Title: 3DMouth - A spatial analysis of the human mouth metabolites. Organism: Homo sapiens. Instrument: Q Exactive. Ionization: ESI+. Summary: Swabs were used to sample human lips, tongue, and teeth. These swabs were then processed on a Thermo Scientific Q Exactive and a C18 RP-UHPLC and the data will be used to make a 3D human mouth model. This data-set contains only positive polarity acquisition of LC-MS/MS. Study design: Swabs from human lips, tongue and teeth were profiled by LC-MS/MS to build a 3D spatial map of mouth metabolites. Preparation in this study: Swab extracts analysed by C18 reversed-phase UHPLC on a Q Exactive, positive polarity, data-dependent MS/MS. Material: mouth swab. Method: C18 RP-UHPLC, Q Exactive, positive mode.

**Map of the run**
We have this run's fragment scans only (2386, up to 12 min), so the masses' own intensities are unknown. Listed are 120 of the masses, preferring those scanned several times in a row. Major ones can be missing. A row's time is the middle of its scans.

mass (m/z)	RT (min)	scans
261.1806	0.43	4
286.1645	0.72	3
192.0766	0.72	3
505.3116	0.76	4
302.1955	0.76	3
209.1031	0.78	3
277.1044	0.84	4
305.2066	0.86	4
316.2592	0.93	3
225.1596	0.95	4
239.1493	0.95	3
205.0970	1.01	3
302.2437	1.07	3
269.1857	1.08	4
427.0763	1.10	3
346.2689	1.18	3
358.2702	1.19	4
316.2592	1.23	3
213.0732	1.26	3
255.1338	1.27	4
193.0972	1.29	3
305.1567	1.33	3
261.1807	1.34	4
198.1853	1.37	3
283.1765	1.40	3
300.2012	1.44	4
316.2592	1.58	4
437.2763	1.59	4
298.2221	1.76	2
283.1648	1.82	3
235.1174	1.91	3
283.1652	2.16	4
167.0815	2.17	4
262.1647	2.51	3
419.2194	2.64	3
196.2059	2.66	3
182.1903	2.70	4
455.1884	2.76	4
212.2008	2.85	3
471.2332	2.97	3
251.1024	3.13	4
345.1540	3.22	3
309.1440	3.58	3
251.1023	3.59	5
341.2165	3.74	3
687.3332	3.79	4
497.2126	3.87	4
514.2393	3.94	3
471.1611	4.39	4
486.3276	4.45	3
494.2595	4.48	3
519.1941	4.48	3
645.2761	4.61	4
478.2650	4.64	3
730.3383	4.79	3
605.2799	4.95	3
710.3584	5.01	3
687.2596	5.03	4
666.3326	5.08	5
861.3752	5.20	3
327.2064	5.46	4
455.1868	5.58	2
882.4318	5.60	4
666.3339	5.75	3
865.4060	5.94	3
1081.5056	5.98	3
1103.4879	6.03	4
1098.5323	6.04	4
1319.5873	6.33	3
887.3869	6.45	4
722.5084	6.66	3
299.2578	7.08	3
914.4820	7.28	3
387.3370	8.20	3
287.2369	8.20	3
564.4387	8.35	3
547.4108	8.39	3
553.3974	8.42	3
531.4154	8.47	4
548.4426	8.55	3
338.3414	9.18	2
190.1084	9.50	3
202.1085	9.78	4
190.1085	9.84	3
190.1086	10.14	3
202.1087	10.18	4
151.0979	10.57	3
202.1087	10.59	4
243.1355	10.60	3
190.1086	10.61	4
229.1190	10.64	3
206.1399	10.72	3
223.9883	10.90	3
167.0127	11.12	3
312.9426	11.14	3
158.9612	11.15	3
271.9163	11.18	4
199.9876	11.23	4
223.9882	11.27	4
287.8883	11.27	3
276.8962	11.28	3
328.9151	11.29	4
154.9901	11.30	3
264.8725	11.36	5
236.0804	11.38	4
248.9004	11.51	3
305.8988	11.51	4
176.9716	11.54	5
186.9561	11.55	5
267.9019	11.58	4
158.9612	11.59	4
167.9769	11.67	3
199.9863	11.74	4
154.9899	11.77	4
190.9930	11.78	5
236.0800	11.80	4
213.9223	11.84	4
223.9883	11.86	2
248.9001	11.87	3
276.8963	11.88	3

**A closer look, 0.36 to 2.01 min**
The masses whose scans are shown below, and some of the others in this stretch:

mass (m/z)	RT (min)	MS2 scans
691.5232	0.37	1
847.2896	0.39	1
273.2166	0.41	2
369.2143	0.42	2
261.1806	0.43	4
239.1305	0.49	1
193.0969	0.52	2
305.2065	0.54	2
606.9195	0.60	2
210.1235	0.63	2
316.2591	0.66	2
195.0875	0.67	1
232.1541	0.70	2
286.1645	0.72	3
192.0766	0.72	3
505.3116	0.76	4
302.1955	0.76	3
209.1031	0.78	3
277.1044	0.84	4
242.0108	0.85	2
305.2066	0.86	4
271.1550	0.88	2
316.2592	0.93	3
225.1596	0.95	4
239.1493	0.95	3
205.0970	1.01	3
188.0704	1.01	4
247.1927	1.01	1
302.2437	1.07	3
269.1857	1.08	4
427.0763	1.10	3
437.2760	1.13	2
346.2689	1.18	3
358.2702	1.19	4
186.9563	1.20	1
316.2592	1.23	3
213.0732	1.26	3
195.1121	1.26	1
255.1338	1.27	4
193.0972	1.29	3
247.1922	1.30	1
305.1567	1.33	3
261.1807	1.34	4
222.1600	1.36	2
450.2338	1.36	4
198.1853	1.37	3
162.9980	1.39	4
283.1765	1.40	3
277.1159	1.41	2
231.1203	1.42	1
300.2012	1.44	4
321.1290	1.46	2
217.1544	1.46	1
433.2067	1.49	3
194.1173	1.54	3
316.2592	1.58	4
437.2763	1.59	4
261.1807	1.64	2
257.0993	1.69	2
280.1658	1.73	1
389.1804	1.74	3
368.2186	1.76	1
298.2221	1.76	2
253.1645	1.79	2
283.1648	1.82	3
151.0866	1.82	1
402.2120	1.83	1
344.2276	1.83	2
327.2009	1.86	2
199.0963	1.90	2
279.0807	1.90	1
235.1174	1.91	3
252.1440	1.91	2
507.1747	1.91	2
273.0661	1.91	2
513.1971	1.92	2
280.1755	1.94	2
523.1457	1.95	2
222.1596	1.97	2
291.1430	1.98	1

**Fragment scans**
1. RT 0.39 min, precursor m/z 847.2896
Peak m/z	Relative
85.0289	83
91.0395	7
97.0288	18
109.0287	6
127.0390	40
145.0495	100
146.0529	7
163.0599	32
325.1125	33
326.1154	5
By mass alone: 91.0395 C3H7O3+, 85.0289 C4H5O2+.

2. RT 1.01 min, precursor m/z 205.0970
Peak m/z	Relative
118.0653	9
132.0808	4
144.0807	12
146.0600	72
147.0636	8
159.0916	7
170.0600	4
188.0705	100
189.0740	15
C11H12N2O2, seen as [M+H]+. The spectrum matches Tryptophan, NC(Cc1c[nH]c2ccccc12)C(=O)O (MSI level 2). The isomer O=C(O)CNCc1c[nH]c2ccccc12 fits about as well.
Fragment ions:
  188.0705 C11H10NO2+ (loss of NH3)
  170.0600 C11H8NO+ (loss of H2O + NH3)
  159.0916 C10H11N2+ (loss of CH2O2)
  146.0600 C9H8NO+ (loss of C2H5NO)
  144.0807 C10H10N+ (loss of CH3NO2)
  132.0808 C9H10N+ (loss of C2H3NO2)
  118.0653 C8H8N+ (loss of C3H5NO2)

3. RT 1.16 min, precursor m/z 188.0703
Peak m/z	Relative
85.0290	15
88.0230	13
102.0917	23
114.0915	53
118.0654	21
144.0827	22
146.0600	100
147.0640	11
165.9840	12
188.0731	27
Appears at about the same time as scan 2, and together they fit one molecule, C11H12N2O2, as [M+H]+ there and [M+H-NH3]+ here. So this ion is probably C11H10NO2+.

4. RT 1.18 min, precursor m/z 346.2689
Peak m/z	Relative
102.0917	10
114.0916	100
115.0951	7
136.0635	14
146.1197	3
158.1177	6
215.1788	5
Tentative formulas, best first: C17H36N3O4+ 0.50.

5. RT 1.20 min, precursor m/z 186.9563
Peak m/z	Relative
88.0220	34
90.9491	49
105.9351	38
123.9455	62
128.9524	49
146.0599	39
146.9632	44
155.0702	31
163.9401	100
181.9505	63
Likely inorganic or metal-containing ion. (p = 0.80)

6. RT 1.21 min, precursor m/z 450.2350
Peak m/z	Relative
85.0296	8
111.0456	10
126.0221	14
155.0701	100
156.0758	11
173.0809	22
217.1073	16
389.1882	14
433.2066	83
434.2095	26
[M+NH4]+ of C20H32O10, probably 1,4,7,14,17,20-hexaoxacyclohexacosane-8,13,21,26-tetrone, O=C1CCCCC(=O)OCCOCCOC(=O)CCCCC(=O)OCCOCCO1. (p = 0.72).
Chance of each structure for C20H32O10 [M+NH4]+:
  1,4,7,14,17,20-hexaoxacyclohexacosane-8,13,21,26-tetrone, O=C1CCCCC(=O)OCCOCCOC(=O)CCCCC(=O)OCCOCCO1 0.72
  other 0.28
Fragment ions:
  433.2066 C20H33O10+ (loss of NH3)
  217.1073 C10H17O5+
  173.0809 C8H13O4+
  85.0296 C4H5O2+

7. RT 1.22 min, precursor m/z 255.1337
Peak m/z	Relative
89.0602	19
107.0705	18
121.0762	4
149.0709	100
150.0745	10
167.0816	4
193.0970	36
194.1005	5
[M+H]+ of C12H18N2O4; a weak lead is Cc1ccc(NC(=O)OCCOCCO)cc1N or something close to it. (p = 0.51). Likely class: Benzene and substituted derivatives.
Chance of each structure for C12H18N2O4 [M+H]+:
  Cc1ccc(NC(=O)OCCOCCO)cc1N 0.39
  Cc1ccc(N)cc1NC(=O)OCCOCCO 0.21
  Cc1c(N)cccc1NC(=O)OCCOCCO 0.15
  other 0.25
Fragment ions:
  193.0970 C10H13N2O2+ (loss of C2H6O2)
  167.0816 C8H11N2O2+ (loss of C4H8O2)
  149.0709 C8H9N2O+
  121.0762 C7H9N2+
  107.0705 C4H11O3+
  89.0602 C4H9O2+

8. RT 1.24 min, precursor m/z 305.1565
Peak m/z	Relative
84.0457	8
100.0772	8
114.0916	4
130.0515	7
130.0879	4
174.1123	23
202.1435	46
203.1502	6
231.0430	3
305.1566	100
Best ion formula, uncertain: C12H26NaO7+. A better scan would help confirm this.

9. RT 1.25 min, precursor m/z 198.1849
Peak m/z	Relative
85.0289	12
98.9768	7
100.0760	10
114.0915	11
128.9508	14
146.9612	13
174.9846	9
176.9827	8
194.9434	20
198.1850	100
Best ion formula, uncertain: C12H24NO+.

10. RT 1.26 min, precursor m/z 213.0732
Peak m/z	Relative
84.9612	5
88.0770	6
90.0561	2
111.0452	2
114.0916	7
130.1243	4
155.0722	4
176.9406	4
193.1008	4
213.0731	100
Best ion formula, uncertain: C8H14NaO5+. A better scan would help confirm this.

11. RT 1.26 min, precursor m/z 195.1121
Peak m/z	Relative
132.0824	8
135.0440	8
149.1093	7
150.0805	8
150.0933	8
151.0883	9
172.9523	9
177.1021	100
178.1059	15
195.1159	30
Best ion formula, uncertain: C10H15N2O2+. This ion alone may not settle the call. (p = 0.85).
Fragment ions:
  177.1021 C10H13N2O+ (loss of H2O)
  135.0440 C8H7O2+ (loss of C2H8N2)

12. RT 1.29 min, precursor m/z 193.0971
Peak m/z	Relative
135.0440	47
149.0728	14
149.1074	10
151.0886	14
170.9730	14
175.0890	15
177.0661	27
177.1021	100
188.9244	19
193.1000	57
Tentative formulas, best first: C10H13N2O2+ 0.87. Top candidate: [M+H]+ of C10H12N2O2. If C10H13N2O2+: fragment formulas: 177.0661 C9H9N2O2+, 149.1074 C9H13N2+, 135.0440 C8H7O2+.

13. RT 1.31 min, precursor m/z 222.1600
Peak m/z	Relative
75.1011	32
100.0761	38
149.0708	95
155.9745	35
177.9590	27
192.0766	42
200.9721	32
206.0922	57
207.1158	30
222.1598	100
Likely formula C12H19N3O ([M+H]+, ion C12H20N3O+). Much of the strong signal is not assigned to this ion.

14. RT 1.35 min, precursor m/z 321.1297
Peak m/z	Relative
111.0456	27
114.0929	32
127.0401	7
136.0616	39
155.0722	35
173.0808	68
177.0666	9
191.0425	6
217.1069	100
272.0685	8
By mass alone: 127.0401 C6H7O3+. Tentative formulas, best first: C12H21N2O8+ 0.13.

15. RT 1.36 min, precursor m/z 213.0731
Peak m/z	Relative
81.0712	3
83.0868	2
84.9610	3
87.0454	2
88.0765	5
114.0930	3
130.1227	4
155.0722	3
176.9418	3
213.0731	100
Best ion formula, uncertain: C8H14NaO5+. A better scan would help confirm this.

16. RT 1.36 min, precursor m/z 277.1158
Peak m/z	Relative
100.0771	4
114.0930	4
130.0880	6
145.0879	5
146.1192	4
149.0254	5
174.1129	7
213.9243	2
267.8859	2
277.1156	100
Ion formula C12H18N2NaO4+; adduct and structure open. This ion alone may not settle the call.

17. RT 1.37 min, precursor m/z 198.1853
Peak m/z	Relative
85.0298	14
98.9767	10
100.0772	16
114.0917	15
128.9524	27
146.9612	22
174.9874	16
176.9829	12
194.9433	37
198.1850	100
Best ion formula, uncertain: C12H24NO+. Much of the strong signal is not assigned to this ion.

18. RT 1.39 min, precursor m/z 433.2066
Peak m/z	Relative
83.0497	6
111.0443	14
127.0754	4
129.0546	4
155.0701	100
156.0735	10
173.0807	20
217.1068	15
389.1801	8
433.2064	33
Tentatively 1,4,7,14,17,20-hexaoxacyclohexacosane-8,13,21,26-tetrone, O=C1CCCCC(=O)OCCOCCOC(=O)CCCCC(=O)OCCOCCO1 (C20H32O10, [M+H]+). (p = 0.67). Likely class: Carboxylic acids and derivatives.
Chance of each structure for C20H32O10 [M+H]+:
  1,4,7,14,17,20-hexaoxacyclohexacosane-8,13,21,26-tetrone, O=C1CCCCC(=O)OCCOCCOC(=O)CCCCC(=O)OCCOCCO1 0.67
  other 0.33
Fragment ions:
  433.2064 C20H33O10+ (precursor)
  389.1801 C18H29O9+ (loss of C2H4O)
  217.1068 C10H17O5+
  173.0807 C8H13O4+
  129.0546 C6H9O3+
  127.0754 C7H11O2+
  111.0443 C6H7O2+
  83.0497 C5H7O+

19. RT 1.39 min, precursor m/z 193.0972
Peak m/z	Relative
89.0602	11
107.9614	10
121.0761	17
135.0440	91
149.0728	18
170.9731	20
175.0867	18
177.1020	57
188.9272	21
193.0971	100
Best ion formula, uncertain: C10H13N2O2+. The call may need more than this one scan. (p = 0.62).
Fragment ions:
  193.0971 C10H13N2O2+ (precursor)
  175.0867 C10H11N2O+ (loss of H2O)
  135.0440 C8H7O2+ (loss of C2H6N2)
  121.0761 C7H9N2+ (loss of C3H4O2)

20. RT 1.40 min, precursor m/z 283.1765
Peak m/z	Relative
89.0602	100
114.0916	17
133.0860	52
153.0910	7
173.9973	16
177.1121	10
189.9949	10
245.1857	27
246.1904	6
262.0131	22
[M+H]+ of C12H26O7; a weak lead is Hexaethylene glycol, OCCOCCOCCOCCOCCOCCO or something close to it. (p = 0.60).
Chance of each structure for C12H26O7 [M+H]+:
  Hexaethylene glycol, OCCOCCOCCOCCOCCOCCO 0.41
  other 0.59
Fragment ions:
  177.1121 C8H17O4+
  153.0910 C9H13O2+
  133.0860 C6H13O3+
  89.0602 C4H9O2+

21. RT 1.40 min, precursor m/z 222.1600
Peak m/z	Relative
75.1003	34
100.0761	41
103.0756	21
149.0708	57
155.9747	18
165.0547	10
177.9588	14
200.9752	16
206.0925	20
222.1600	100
Likely formula C12H19N3O ([M+H]+, ion C12H20N3O+).

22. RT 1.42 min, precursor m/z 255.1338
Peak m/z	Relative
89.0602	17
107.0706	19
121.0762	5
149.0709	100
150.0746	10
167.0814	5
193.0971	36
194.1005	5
[M+H]+ of C12H18N2O4; a weak lead is Cc1ccc(NC(=O)OCCOCCO)cc1N or something close to it. (p = 0.51). Likely class: Benzene and substituted derivatives.
Chance of each structure for C12H18N2O4 [M+H]+:
  Cc1ccc(NC(=O)OCCOCCO)cc1N 0.39
  Cc1ccc(N)cc1NC(=O)OCCOCCO 0.21
  Cc1c(N)cccc1NC(=O)OCCOCCO 0.15
  other 0.25
Fragment ions:
  193.0971 C10H13N2O2+ (loss of C2H6O2)
  167.0814 C8H11N2O2+ (loss of C4H8O2)
  149.0709 C8H9N2O+
  121.0762 C7H9N2+
  107.0706 C4H11O3+
  89.0602 C4H9O2+

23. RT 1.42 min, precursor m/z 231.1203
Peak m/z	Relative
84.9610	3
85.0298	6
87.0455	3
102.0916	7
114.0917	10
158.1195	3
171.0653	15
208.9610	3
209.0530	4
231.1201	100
Best ion formula, uncertain: C9H20NaO5+. A better scan would help confirm this.

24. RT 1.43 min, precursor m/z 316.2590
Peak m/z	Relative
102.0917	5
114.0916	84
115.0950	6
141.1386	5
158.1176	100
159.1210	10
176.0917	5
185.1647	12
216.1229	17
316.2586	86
Tentative formulas, best first: C16H34N3O3+ 0.22.

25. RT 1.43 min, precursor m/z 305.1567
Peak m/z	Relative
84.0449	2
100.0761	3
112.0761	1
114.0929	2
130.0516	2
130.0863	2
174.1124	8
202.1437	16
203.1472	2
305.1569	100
Elutes with scan 20, and the two masses fit one molecule, C12H26O7, as [M+H]+ there and [M+Na]+ here. The ion is then C12H26NaO7+.

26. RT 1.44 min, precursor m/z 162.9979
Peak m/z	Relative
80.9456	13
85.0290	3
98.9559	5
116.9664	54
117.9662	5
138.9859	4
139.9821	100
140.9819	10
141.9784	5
Likely inorganic or metal-containing ion. (p = 0.80)

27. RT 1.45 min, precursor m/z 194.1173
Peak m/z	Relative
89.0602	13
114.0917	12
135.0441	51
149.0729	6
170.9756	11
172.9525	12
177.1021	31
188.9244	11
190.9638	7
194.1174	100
Ion formula C11H16NO2+; adduct and structure open.

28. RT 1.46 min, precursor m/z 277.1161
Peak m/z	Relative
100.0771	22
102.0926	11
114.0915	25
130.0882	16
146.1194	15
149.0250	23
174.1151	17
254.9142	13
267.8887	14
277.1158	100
Ion formula C12H18N2NaO4+; adduct and structure open. This ion alone may not settle the call.

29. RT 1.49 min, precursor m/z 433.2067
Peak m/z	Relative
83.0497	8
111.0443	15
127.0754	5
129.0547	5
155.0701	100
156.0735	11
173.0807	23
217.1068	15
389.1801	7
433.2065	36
Tentatively 1,4,7,14,17,20-hexaoxacyclohexacosane-8,13,21,26-tetrone, O=C1CCCCC(=O)OCCOCCOC(=O)CCCCC(=O)OCCOCCO1 (C20H32O10, [M+H]+). (p = 0.67).
Chance of each structure for C20H32O10 [M+H]+:
  1,4,7,14,17,20-hexaoxacyclohexacosane-8,13,21,26-tetrone, O=C1CCCCC(=O)OCCOCCOC(=O)CCCCC(=O)OCCOCCO1 0.67
  other 0.33
Fragment ions:
  433.2065 C20H33O10+ (precursor)
  389.1801 C18H29O9+ (loss of C2H4O)
  217.1068 C10H17O5+
  173.0807 C8H13O4+
  129.0547 C6H9O3+
  127.0754 C7H11O2+
  111.0443 C6H7O2+
  83.0497 C5H7O+

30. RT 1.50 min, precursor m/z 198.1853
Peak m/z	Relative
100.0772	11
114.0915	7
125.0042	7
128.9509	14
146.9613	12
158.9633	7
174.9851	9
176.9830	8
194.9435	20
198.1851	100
Best ion formula, uncertain: C12H24NO+.

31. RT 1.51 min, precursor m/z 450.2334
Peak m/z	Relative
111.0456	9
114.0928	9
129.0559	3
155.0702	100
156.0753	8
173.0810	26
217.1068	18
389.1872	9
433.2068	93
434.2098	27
[M+NH4]+ of C20H32O10, probably 1,4,7,14,17,20-hexaoxacyclohexacosane-8,13,21,26-tetrone, O=C1CCCCC(=O)OCCOCCOC(=O)CCCCC(=O)OCCOCCO1. (p = 0.73). Likely class: Carboxylic acids and derivatives.
Chance of each structure for C20H32O10 [M+NH4]+:
  1,4,7,14,17,20-hexaoxacyclohexacosane-8,13,21,26-tetrone, O=C1CCCCC(=O)OCCOCCOC(=O)CCCCC(=O)OCCOCCO1 0.73
  other 0.27
Fragment ions:
  433.2068 C20H33O10+ (loss of NH3)
  217.1068 C10H17O5+
  173.0810 C8H13O4+

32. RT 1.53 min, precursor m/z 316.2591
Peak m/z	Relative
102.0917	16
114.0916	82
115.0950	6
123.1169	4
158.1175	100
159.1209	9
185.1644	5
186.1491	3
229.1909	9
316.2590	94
Tentative formulas, best first: C16H34N3O3+ 0.29.

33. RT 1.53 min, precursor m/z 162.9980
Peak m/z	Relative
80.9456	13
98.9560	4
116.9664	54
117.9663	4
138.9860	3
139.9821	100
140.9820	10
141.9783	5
Likely inorganic or metal-containing ion. (p = 0.80)

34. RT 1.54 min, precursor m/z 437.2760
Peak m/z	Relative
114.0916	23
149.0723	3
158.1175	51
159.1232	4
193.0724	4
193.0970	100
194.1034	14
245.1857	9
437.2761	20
Best ion formula, uncertain: C22H37N4O5+. (p = 0.61).
Fragment ions:
  437.2761 C22H37N4O5+ (precursor)
  245.1857 C12H25N2O3+
  194.1034 C7H16NO5+
  193.0970 C10H13N2O2+
  158.1175 C8H16NO2+
  114.0916 C6H12NO+

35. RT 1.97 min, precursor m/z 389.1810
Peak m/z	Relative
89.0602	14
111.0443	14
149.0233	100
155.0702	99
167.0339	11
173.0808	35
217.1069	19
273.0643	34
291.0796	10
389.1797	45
Tentatively 1,4,7,14,17-pentaoxacyclotricosane-8,13,18,23-tetrone, O=C1CCCCC(=O)OCCOC(=O)CCCCC(=O)OCCOCCO1 (C18H28O9, [M+H]+). (p = 0.62).
Chance of each structure for C18H28O9 [M+H]+:
  1,4,7,14,17-pentaoxacyclotricosane-8,13,18,23-tetrone, O=C1CCCCC(=O)OCCOC(=O)CCCCC(=O)OCCOCCO1 0.62
  other 0.38
Fragment ions:
  389.1797 C18H29O9+ (precursor)
  217.1069 C10H17O5+
  173.0808 C8H13O4+
  167.0339 C8H7O4+
  149.0233 C8H5O3+
  111.0443 C6H7O2+
  89.0602 C4H9O2+

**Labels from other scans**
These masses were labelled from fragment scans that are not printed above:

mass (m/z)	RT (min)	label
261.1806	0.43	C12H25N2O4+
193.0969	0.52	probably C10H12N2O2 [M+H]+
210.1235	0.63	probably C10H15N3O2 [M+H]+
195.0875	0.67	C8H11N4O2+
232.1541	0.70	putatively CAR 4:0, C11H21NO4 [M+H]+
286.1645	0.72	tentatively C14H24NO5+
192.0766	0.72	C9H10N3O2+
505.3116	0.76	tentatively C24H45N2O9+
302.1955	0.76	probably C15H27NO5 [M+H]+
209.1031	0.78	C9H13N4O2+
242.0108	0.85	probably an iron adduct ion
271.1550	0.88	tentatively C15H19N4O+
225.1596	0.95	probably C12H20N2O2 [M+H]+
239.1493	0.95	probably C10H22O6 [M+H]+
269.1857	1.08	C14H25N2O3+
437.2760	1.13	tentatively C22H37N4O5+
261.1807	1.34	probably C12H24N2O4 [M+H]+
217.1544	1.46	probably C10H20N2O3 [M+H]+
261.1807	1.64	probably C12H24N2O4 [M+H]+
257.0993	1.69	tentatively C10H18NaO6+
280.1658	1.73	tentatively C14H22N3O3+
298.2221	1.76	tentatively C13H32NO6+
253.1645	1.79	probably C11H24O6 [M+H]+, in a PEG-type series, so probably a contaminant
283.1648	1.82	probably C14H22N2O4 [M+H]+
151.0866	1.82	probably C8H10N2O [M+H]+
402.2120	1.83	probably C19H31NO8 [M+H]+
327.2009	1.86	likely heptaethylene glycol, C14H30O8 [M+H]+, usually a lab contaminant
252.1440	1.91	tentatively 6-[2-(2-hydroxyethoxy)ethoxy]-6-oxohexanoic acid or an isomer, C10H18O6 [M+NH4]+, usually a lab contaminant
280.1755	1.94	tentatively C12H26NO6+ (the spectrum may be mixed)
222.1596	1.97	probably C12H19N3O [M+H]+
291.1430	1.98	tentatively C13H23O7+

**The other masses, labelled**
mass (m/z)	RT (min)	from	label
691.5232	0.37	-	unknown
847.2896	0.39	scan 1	unknown
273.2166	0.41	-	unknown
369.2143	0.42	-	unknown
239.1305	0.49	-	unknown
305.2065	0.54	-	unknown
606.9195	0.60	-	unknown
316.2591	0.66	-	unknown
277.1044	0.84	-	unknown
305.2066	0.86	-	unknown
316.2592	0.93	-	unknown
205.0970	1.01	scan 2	putatively Tryptophan or an isomer, C11H12N2O2 [M+H]+
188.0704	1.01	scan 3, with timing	probably [M+H-NH3]+ of the molecule that gives 205.0970 (putatively Tryptophan or an isomer)
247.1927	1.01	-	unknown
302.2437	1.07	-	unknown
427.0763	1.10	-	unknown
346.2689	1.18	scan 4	unknown
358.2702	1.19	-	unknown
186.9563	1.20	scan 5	probably an inorganic or metal-containing ion
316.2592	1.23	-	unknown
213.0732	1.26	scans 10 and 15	tentatively C8H14NaO5+
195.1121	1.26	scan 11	tentatively C10H15N2O2+
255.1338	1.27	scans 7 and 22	tentatively Cc1ccc(NC(=O)OCCOCCO)cc1N or an isomer, C12H18N2O4 [M+H]+
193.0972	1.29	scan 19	tentatively C10H13N2O2+
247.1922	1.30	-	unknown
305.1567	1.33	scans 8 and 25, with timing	probably [M+Na]+ of the molecule that gives 283.1765 (tentatively Hexaethylene glycol or an isomer), usually a lab contaminant
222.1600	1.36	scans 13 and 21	probably C12H19N3O [M+H]+ (the spectrum may be mixed)
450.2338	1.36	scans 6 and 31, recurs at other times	likely 1,4,7,14,17,20-hexaoxacyclohexacosane-8,13,21,26-tetrone, C20H32O10 [M+NH4]+, usually a lab contaminant (perhaps background, or a peak's tail)
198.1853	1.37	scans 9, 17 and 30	tentatively C12H24NO+
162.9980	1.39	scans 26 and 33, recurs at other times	probably an inorganic or metal-containing ion (perhaps background, or a peak's tail)
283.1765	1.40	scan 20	tentatively Hexaethylene glycol or an isomer, C12H26O7 [M+H]+, usually a lab contaminant
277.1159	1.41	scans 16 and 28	probably C12H18N2NaO4+
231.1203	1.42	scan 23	tentatively C9H20NaO5+
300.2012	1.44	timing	probably [M+NH4]+ of the molecule that gives 283.1765 (tentatively Hexaethylene glycol or an isomer), usually a lab contaminant
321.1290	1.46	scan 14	unknown
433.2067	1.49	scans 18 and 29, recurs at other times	tentatively 1,4,7,14,17,20-hexaoxacyclohexacosane-8,13,21,26-tetrone, C20H32O10 [M+H]+, usually a lab contaminant (perhaps background, or a peak's tail)
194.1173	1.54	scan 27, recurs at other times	probably C11H16NO2+ (perhaps background, or a peak's tail)
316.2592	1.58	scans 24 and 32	unknown
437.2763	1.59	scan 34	tentatively C22H37N4O5+
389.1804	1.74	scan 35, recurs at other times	tentatively 1,4,7,14,17-pentaoxacyclotricosane-8,13,18,23-tetrone, C18H28O9 [M+H]+, usually a lab contaminant (perhaps background, or a peak's tail)
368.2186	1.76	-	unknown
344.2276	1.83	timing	probably [M+NH4]+ of the molecule that gives 327.2009 (likely heptaethylene glycol), usually a lab contaminant
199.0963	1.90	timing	probably [M+H-2H2O]+ of the molecule that gives 252.1440 (C10H18O6), usually a lab contaminant
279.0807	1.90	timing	probably [M+2Na-H]+ of the molecule that gives 252.1440 (C10H18O6), usually a lab contaminant
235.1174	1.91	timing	probably [M+H]+ of the molecule that gives 252.1440 (C10H18O6), usually a lab contaminant
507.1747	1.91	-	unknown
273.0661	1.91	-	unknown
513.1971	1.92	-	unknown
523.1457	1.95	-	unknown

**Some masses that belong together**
- At 1.01 min, 2 masses probably come from one molecule, putatively Tryptophan or an isomer (C11H12N2O2): 205.0970 [M+H]+ and 188.0704 [M+H-NH3]+.
- At 1.40 min, 3 masses probably come from one molecule, tentatively Hexaethylene glycol or an isomer (C12H26O7), usually a lab contaminant: 283.1765 [M+H]+, 305.1567 [M+Na]+ and 300.2012 [M+NH4]+.
- At 1.86 min, 2 masses probably come from one molecule, likely heptaethylene glycol (C14H30O8), usually a lab contaminant: 327.2009 [M+H]+ and 344.2276 [M+NH4]+.
- At 1.91 min, 4 masses probably come from one molecule, tentatively 6-[2-(2-hydroxyethoxy)ethoxy]-6-oxohexanoic acid or an isomer (C10H18O6), usually a lab contaminant: 252.1440 [M+NH4]+, 235.1174 [M+H]+, 199.0963 [M+H-2H2O]+ and 279.0807 [M+2Na-H]+.